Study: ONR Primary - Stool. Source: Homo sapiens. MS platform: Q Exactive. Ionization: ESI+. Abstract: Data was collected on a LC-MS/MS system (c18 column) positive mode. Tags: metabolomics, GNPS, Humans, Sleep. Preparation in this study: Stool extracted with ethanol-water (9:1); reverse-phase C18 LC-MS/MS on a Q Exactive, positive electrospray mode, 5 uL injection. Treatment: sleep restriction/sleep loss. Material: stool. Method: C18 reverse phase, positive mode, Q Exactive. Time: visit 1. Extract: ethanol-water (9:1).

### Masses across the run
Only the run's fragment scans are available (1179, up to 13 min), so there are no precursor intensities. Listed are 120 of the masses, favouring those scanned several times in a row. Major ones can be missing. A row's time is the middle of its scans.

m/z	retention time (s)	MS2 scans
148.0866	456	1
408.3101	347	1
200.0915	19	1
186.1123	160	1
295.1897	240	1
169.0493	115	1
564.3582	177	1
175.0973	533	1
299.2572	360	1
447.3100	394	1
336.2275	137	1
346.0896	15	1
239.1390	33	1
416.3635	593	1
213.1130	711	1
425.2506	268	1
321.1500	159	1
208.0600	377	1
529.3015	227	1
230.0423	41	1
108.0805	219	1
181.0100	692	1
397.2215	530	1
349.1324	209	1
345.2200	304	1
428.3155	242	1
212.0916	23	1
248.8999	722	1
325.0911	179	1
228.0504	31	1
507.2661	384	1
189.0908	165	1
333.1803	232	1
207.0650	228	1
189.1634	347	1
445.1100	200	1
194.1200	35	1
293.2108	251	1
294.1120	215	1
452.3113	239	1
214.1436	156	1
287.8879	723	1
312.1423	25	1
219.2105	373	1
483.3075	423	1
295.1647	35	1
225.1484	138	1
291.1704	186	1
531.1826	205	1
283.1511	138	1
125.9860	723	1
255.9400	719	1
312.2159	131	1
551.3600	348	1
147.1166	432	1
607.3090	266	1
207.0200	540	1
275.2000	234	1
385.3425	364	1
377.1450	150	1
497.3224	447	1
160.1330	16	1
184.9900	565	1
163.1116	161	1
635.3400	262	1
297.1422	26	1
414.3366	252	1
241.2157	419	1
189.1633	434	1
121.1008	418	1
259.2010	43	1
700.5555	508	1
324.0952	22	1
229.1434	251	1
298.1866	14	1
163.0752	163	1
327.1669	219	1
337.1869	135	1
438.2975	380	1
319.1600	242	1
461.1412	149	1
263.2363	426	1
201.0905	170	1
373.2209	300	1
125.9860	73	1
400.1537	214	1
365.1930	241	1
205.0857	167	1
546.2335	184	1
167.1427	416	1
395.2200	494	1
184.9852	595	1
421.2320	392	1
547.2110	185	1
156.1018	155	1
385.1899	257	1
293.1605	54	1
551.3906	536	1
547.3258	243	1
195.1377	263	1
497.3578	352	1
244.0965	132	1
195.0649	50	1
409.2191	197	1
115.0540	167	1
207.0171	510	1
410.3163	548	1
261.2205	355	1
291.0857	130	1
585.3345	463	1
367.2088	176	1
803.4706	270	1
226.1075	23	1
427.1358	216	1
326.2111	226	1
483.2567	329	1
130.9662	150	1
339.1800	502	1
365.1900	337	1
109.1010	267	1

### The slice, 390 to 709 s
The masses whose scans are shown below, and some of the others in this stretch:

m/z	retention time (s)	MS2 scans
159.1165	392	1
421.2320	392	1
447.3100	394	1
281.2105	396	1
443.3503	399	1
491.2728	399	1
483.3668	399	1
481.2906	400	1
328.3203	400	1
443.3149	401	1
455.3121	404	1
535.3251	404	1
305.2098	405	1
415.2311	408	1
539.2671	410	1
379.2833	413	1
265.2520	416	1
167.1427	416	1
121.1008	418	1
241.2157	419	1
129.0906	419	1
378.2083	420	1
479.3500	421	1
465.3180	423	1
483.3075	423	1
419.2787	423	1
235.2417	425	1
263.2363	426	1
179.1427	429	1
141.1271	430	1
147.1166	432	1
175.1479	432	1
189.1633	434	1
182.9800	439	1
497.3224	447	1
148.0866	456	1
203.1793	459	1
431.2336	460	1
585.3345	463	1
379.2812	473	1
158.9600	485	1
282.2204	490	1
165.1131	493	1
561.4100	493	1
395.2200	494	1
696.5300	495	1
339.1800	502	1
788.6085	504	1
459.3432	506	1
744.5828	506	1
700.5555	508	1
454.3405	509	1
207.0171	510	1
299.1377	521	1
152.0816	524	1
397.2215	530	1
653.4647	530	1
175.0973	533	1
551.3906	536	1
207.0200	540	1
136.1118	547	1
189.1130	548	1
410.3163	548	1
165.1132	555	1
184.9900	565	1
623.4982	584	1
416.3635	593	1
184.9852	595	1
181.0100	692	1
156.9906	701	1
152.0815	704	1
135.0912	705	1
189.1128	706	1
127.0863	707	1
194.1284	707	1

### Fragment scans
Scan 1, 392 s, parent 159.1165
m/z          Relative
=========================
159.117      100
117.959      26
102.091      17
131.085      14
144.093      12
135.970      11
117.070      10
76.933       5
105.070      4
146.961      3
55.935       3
Composition C12H15+; not identified further. This scan alone may not settle the call.

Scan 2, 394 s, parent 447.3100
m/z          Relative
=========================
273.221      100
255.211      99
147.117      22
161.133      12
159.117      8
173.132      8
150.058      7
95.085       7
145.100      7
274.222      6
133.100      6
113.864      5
Likely formula C27H42O5 ([M+H]+, ion C27H43O5+).
Annotated peaks: 95.085 C7H11+ | 133.100 C10H13+ | 145.100 C11H13+ | 147.117 C11H15+ | 159.117 C12H15+ | 161.133 C12H17+ | 173.132 C13H17+ | 255.211 C19H27+ | 273.221 C19H29O+

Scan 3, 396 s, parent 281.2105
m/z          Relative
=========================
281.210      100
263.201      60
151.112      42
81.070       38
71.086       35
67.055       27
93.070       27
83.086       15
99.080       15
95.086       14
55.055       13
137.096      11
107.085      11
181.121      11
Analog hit: 8-hydroxy-8-(3-octyloxiran-2-yl)octanoic acid | CCCCCCCCC1OC1C(O)CCCCCCC(=O)O | [M+H-2H2O]+ | delta +1.9793 | +O -CH2. Ion formula C17H29O3+. The link is tentative.
Annotated peaks: 55.055 C4H7+ | 67.055 C5H7+ | 71.086 C5H11+ | 81.070 C6H9+ | 83.086 C6H11+ | 93.070 C7H9+ | 95.086 C7H11+ | 99.080 C6H11O+ | 107.085 C8H11+ | 137.096 C9H13O+ | 151.112 C10H15O+ | 181.121 C11H17O2+ | 263.201 C17H27O2+ (loss of H2O) | 281.210 precursor

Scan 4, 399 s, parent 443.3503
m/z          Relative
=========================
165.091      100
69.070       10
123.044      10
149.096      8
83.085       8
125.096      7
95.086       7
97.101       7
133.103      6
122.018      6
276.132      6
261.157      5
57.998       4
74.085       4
Ion formula probably C29H47O3+.
Annotated peaks: 69.070 C5H9+ | 83.085 C6H11+ | 95.086 C7H11+ | 97.101 C7H13+ | 123.044 C7H7O2+ | 125.096 C8H13O+ | 149.096 C10H13O+ | 165.091 C10H13O2+

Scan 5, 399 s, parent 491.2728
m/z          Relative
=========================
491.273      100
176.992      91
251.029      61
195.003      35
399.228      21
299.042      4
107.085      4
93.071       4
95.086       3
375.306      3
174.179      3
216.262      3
Elutes with scan 2, and together they fit one molecule, C27H42O5, as [M+H]+ there and [M+2Na-H]+ here. From this scan alone: Likely the lipid LPG O-16:1 (C22H45O8P, [M+Na]+).
Annotated peaks: 176.992 C3H7NaO5P+ | 195.003 C3H9NaO6P+ | 251.029 C6H13NaO7P+ | 491.273 precursor

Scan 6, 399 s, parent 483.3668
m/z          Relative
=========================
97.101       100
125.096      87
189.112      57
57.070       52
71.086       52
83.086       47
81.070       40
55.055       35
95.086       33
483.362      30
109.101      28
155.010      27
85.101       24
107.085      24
Candidate ion formulas, none certain: C28H51O6+ 0.84. If right, neutral C28H50O6, [M+H]+. Under C28H51O6+: fragments: 189.112 C9H17O4+, 125.096 C8H13O+, 109.101 C8H13+, 107.085 C8H11+, 97.101 C7H13+, 95.086 C7H11+, 85.101 C6H13+, 83.086 C6H11+, 81.070 C6H9+, 71.086 C5H11+, 57.070 C4H9+, 55.055 C4H7+.

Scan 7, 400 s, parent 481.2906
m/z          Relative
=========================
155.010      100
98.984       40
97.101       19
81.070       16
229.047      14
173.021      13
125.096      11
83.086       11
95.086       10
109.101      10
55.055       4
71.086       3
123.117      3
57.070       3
Tentatively the lipid LPG O-17:2 (C23H45O8P, [M+H]+).
Annotated peaks: 55.055 C4H7+ | 81.070 C6H9+ | 83.086 C6H11+ | 95.086 C7H11+ | 97.101 C7H13+ | 98.984 H4O4P+ | 109.101 C8H13+ | 125.096 C8H13O+ | 155.010 C3H8O5P+ | 173.021 C3H10O6P+ | 229.047 C6H14O7P+

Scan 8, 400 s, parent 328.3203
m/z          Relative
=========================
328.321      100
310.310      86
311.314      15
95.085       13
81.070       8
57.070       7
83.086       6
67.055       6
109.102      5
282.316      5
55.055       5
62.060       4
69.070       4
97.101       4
Likely formula C20H41NO2 ([M+H]+, ion C20H42NO2+).
Annotated peaks: 55.055 C4H7+ | 57.070 C4H9+ | 62.060 C2H8NO+ | 67.055 C5H7+ | 69.070 C5H9+ | 81.070 C6H9+ | 83.086 C6H11+ | 95.085 C7H11+ | 97.101 C7H13+ | 109.102 C8H13+ | 282.316 C19H40N+ (loss of CH2O2) | 310.310 C20H40NO+ (loss of H2O) | 328.321 precursor

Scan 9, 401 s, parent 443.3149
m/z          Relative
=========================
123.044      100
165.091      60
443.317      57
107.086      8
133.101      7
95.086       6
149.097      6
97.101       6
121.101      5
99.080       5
Composition C28H43O4+; not identified further.
Annotated peaks: 95.086 C7H11+ | 97.101 C7H13+ | 99.080 C6H11O+ | 107.086 C8H11+ | 121.101 C9H13+ | 123.044 C7H7O2+ | 133.101 C10H13+ | 165.091 C10H13O2+ | 443.317 precursor

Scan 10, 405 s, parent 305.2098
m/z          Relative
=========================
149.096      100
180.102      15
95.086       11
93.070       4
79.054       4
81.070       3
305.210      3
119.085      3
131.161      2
Composition C19H29O3+; not identified further.
Annotated peaks: 93.070 C7H9+ | 95.086 C7H11+ | 149.096 C10H13O+ | 305.210 precursor

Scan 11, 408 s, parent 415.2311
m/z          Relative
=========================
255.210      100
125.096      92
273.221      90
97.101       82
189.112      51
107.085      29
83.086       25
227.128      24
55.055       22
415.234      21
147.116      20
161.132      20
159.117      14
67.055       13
Composition C21H35O8+; not identified further. This scan alone may not settle the call.
Annotated peaks: 55.055 C4H7+ | 67.055 C5H7+ | 83.086 C6H11+ | 97.101 C7H13+ | 107.085 C8H11+ | 125.096 C8H13O+ | 147.116 C11H15+ | 159.117 C12H15+ | 161.132 C12H17+ | 189.112 C9H17O4+ | 227.128 C12H19O4+ | 255.210 C19H27+ | 273.221 C19H29O+ | 415.234 precursor

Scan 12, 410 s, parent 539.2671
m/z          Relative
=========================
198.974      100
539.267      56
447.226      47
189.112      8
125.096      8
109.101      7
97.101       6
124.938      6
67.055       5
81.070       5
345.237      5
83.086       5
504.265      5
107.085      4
By mass alone: 125.096 C8H13O+, 109.101 C8H13+, 97.101 C7H13+, 81.070 C6H9+, 67.055 C5H7+.

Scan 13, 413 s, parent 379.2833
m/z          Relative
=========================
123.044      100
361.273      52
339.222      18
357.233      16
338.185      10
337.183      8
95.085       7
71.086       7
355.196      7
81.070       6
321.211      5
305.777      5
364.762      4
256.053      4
Ion formula probably C23H39O4+. This ion alone may not settle the call.
Annotated peaks: 71.086 C5H11+ | 81.070 C6H9+ | 95.085 C7H11+ | 123.044 C7H7O2+ | 361.273 C23H37O3+ (loss of H2O)

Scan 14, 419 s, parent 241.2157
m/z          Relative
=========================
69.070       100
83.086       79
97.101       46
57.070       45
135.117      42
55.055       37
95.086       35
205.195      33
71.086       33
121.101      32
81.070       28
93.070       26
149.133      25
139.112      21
Level 3: related to FA 14:1, with +CH2 (+14.0157 Da). Likely C15H28O2, observed as [M+H]+. Likely change: one more CH2 (methylated form or homolog). The scaffold is a hypothesis.
Annotated peaks: 55.055 C4H7+ | 57.070 C4H9+ | 69.070 C5H9+ | 71.086 C5H11+ | 81.070 C6H9+ | 83.086 C6H11+ | 93.070 C7H9+ | 95.086 C7H11+ | 97.101 C7H13+ | 121.101 C9H13+ | 139.112 C9H15O+ | 205.195 C15H25+ (loss of 2 H2O)

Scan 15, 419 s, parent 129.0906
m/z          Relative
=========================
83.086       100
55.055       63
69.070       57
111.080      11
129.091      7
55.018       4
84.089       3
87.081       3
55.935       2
Likely formula C7H12O2 ([M+H]+, ion C7H13O2+).
Possible structures for C7H12O2 [M+H]+ (probability): CCC1CCCC(=O)O1: 0.04 | 4-butan-2-yloxetan-2-one, CCC(C)C1CC(=O)O1: 0.04 | CC1CCC(=O)OC1C: 0.04 | something else: 0.88
Annotated peaks: 55.055 C4H7+ (loss of C3H6O2) | 69.070 C5H9+ (loss of C2H4O2) | 83.086 C6H11+ (loss of CH2O2) | 111.080 C7H11O+ (loss of H2O) | 129.091 precursor

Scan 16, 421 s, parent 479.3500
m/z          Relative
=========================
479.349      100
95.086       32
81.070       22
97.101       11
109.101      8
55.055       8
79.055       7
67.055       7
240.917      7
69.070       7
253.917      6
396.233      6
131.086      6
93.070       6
By mass alone: 131.086 C10H11+, 109.101 C8H13+, 97.101 C7H13+, 95.086 C7H11+, 93.070 C7H9+, 81.070 C6H9+, 79.055 C6H7+, 69.070 C5H9+, 67.055 C5H7+, 55.055 C4H7+. Candidate ion formulas, none certain: C32H47O3+ 0.43.

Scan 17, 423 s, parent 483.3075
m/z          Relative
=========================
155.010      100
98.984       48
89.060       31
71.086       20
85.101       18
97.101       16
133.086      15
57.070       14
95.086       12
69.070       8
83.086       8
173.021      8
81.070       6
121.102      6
Tentatively the lipid LPG O-17:1 (C23H47O8P, [M+H]+).
Annotated peaks: 57.070 C4H9+ | 69.070 C5H9+ | 71.086 C5H11+ | 81.070 C6H9+ | 83.086 C6H11+ | 85.101 C6H13+ | 89.060 C4H9O2+ | 95.086 C7H11+ | 97.101 C7H13+ | 98.984 H4O4P+ | 121.102 C9H13+ | 133.086 C6H13O3+ | 155.010 C3H8O5P+ | 173.021 C3H10O6P+

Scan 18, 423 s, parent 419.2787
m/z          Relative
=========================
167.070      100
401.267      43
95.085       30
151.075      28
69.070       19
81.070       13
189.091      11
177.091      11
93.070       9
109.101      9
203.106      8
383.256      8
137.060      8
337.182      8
Composition C25H39O5+; not identified further.
Annotated peaks: 69.070 C5H9+ | 81.070 C6H9+ | 93.070 C7H9+ | 95.085 C7H11+ | 109.101 C8H13+ | 137.060 C8H9O2+ | 151.075 C9H11O2+ | 167.070 C9H11O3+ | 177.091 C11H13O2+ | 189.091 C12H13O2+ | 203.106 C13H15O2+ | 401.267 C25H37O4+ (loss of H2O)

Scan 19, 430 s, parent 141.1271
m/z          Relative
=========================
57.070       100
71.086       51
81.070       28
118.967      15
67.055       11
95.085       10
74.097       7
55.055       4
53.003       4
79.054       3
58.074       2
Composition C9H17O+; not identified further.
Annotated peaks: 55.055 C4H7+ (loss of C5H10O) | 57.070 C4H9+ (loss of C5H8O) | 67.055 C5H7+ (loss of C4H10O) | 71.086 C5H11+ (loss of C4H6O) | 81.070 C6H9+ (loss of C3H8O) | 95.085 C7H11+ (loss of C2H6O)

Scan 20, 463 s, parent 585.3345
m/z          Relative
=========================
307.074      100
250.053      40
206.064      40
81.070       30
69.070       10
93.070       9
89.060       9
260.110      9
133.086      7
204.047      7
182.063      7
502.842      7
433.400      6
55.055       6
By mass alone: 133.086 C6H13O3+, 93.070 C7H9+, 89.060 C4H9O2+, 81.070 C6H9+, 69.070 C5H9+, 55.055 C4H7+.

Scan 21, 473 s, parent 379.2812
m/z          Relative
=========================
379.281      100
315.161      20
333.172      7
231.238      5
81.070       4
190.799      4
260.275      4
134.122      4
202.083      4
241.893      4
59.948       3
Composition C21H40NaO4+; not identified further. This ion alone may not settle the call.

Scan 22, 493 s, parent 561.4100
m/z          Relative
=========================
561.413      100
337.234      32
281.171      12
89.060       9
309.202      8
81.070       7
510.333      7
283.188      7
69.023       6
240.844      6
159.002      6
By mass alone: 89.060 C4H9O2+, 81.070 C6H9+.

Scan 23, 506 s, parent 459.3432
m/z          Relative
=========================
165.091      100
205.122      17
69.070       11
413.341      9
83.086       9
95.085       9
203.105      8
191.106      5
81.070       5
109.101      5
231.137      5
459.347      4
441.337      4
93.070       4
By mass alone: 95.085 C7H11+, 83.086 C6H11+, 69.070 C5H9+. Candidate ion formulas, none certain: C24H47N2O6+ 0.20.

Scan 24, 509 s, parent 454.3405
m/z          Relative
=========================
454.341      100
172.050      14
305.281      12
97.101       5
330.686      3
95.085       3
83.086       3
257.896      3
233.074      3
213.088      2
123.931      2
By mass alone: 172.050 C9H6N3O+, 97.101 C7H13+, 95.085 C7H11+, 83.086 C6H11+.

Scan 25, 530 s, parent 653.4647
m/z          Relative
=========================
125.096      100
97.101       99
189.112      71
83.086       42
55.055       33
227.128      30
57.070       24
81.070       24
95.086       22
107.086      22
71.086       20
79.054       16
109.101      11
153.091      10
Ion formula probably C37H65O9+.
Annotated peaks: 55.055 C4H7+ | 57.070 C4H9+ | 71.086 C5H11+ | 79.054 C6H7+ | 81.070 C6H9+ | 83.086 C6H11+ | 95.086 C7H11+ | 97.101 C7H13+ | 107.086 C8H11+ | 109.101 C8H13+ | 125.096 C8H13O+ | 153.091 C9H13O2+ | 189.112 C9H17O4+ | 227.128 C12H19O4+

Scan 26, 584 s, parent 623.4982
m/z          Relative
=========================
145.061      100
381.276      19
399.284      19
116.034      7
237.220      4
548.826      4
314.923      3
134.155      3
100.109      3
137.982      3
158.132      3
Ion formula probably C36H67N2O6+. This ion alone may not settle the call.
Annotated peaks: 116.034 C4H6NO3+ | 145.061 C5H9N2O3+ | 237.220 C16H29O+ | 381.276 C21H37N2O4+ | 399.284 C21H39N2O5+

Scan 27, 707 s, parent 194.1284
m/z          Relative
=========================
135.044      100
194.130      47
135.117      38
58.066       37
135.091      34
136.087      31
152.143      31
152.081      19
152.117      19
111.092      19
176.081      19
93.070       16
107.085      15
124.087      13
Likely formula C10H15N3O ([M+H]+, ion C10H16N3O+).
Annotated peaks: 58.066 C3H8N+ | 93.070 C7H9+ | 107.085 C8H11+ (loss of C2H5N3O) | 111.092 C6H11N2+ (loss of C4H5NO) | 124.087 C6H10N3+ (loss of C4H6O) | 135.091 C8H11N2+ (loss of C2H5NO) | 136.087 C7H10N3+ (loss of C3H6O) | 152.081 C7H10N3O+ (loss of C3H6) | 152.117 C8H14N3+ (loss of C2H2O) | 194.130 precursor

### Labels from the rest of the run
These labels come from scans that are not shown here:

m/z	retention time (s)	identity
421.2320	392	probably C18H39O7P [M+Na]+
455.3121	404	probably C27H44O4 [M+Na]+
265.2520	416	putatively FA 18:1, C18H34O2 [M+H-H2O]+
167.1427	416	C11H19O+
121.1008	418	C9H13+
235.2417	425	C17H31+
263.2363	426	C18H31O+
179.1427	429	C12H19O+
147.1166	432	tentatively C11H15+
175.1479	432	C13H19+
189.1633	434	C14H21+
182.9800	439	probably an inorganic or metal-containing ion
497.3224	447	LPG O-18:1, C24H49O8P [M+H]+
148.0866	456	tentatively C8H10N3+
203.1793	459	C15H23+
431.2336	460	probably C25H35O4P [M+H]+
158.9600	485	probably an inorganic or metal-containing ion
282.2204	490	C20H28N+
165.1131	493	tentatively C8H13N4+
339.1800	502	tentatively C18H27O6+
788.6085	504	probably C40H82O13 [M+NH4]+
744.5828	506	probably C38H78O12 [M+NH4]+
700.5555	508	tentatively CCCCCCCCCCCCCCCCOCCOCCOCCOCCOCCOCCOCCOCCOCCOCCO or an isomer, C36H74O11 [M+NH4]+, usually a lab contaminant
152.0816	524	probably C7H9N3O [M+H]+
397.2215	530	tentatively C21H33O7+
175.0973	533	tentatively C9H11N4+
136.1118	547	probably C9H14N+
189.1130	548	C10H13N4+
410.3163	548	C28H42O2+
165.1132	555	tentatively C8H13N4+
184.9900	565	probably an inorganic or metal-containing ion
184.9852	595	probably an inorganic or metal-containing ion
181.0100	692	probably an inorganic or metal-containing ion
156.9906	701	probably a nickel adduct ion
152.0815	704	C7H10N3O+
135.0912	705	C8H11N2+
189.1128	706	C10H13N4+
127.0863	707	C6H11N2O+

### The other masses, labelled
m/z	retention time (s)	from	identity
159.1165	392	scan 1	probably C12H15+
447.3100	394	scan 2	probably C27H42O5 [M+H]+
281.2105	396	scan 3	C17H29O3+
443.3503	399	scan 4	tentatively C29H47O3+
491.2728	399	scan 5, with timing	likely LPG O-16:1, C22H45O8P [M+Na]+, though it may just be [M+2Na-H]+ of the molecule that gives 447.3100 (C27H42O5)
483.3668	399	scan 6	unlabelled
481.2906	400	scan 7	tentatively LPG O-17:2, C23H45O8P [M+H]+
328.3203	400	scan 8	probably C20H41NO2 [M+H]+
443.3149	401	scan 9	C28H43O4+
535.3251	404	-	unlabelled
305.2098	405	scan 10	C19H29O3+
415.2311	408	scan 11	probably C21H35O8+
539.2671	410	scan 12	unlabelled
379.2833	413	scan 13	tentatively C23H39O4+
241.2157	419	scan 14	probably C15H28O2 [M+H]+
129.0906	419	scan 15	probably C7H12O2 [M+H]+
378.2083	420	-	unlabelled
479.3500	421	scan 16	unlabelled
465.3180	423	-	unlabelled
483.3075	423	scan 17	tentatively LPG O-17:1, C23H47O8P [M+H]+
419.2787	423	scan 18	C25H39O5+
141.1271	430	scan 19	C9H17O+
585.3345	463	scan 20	unlabelled
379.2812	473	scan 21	probably C21H40NaO4+
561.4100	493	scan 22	unlabelled
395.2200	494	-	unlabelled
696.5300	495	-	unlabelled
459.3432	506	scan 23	unlabelled
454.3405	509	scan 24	unlabelled
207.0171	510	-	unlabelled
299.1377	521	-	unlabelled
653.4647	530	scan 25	tentatively C37H65O9+
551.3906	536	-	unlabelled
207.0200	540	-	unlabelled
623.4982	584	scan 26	tentatively C36H67N2O6+
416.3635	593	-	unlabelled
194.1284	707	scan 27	probably C10H15N3O [M+H]+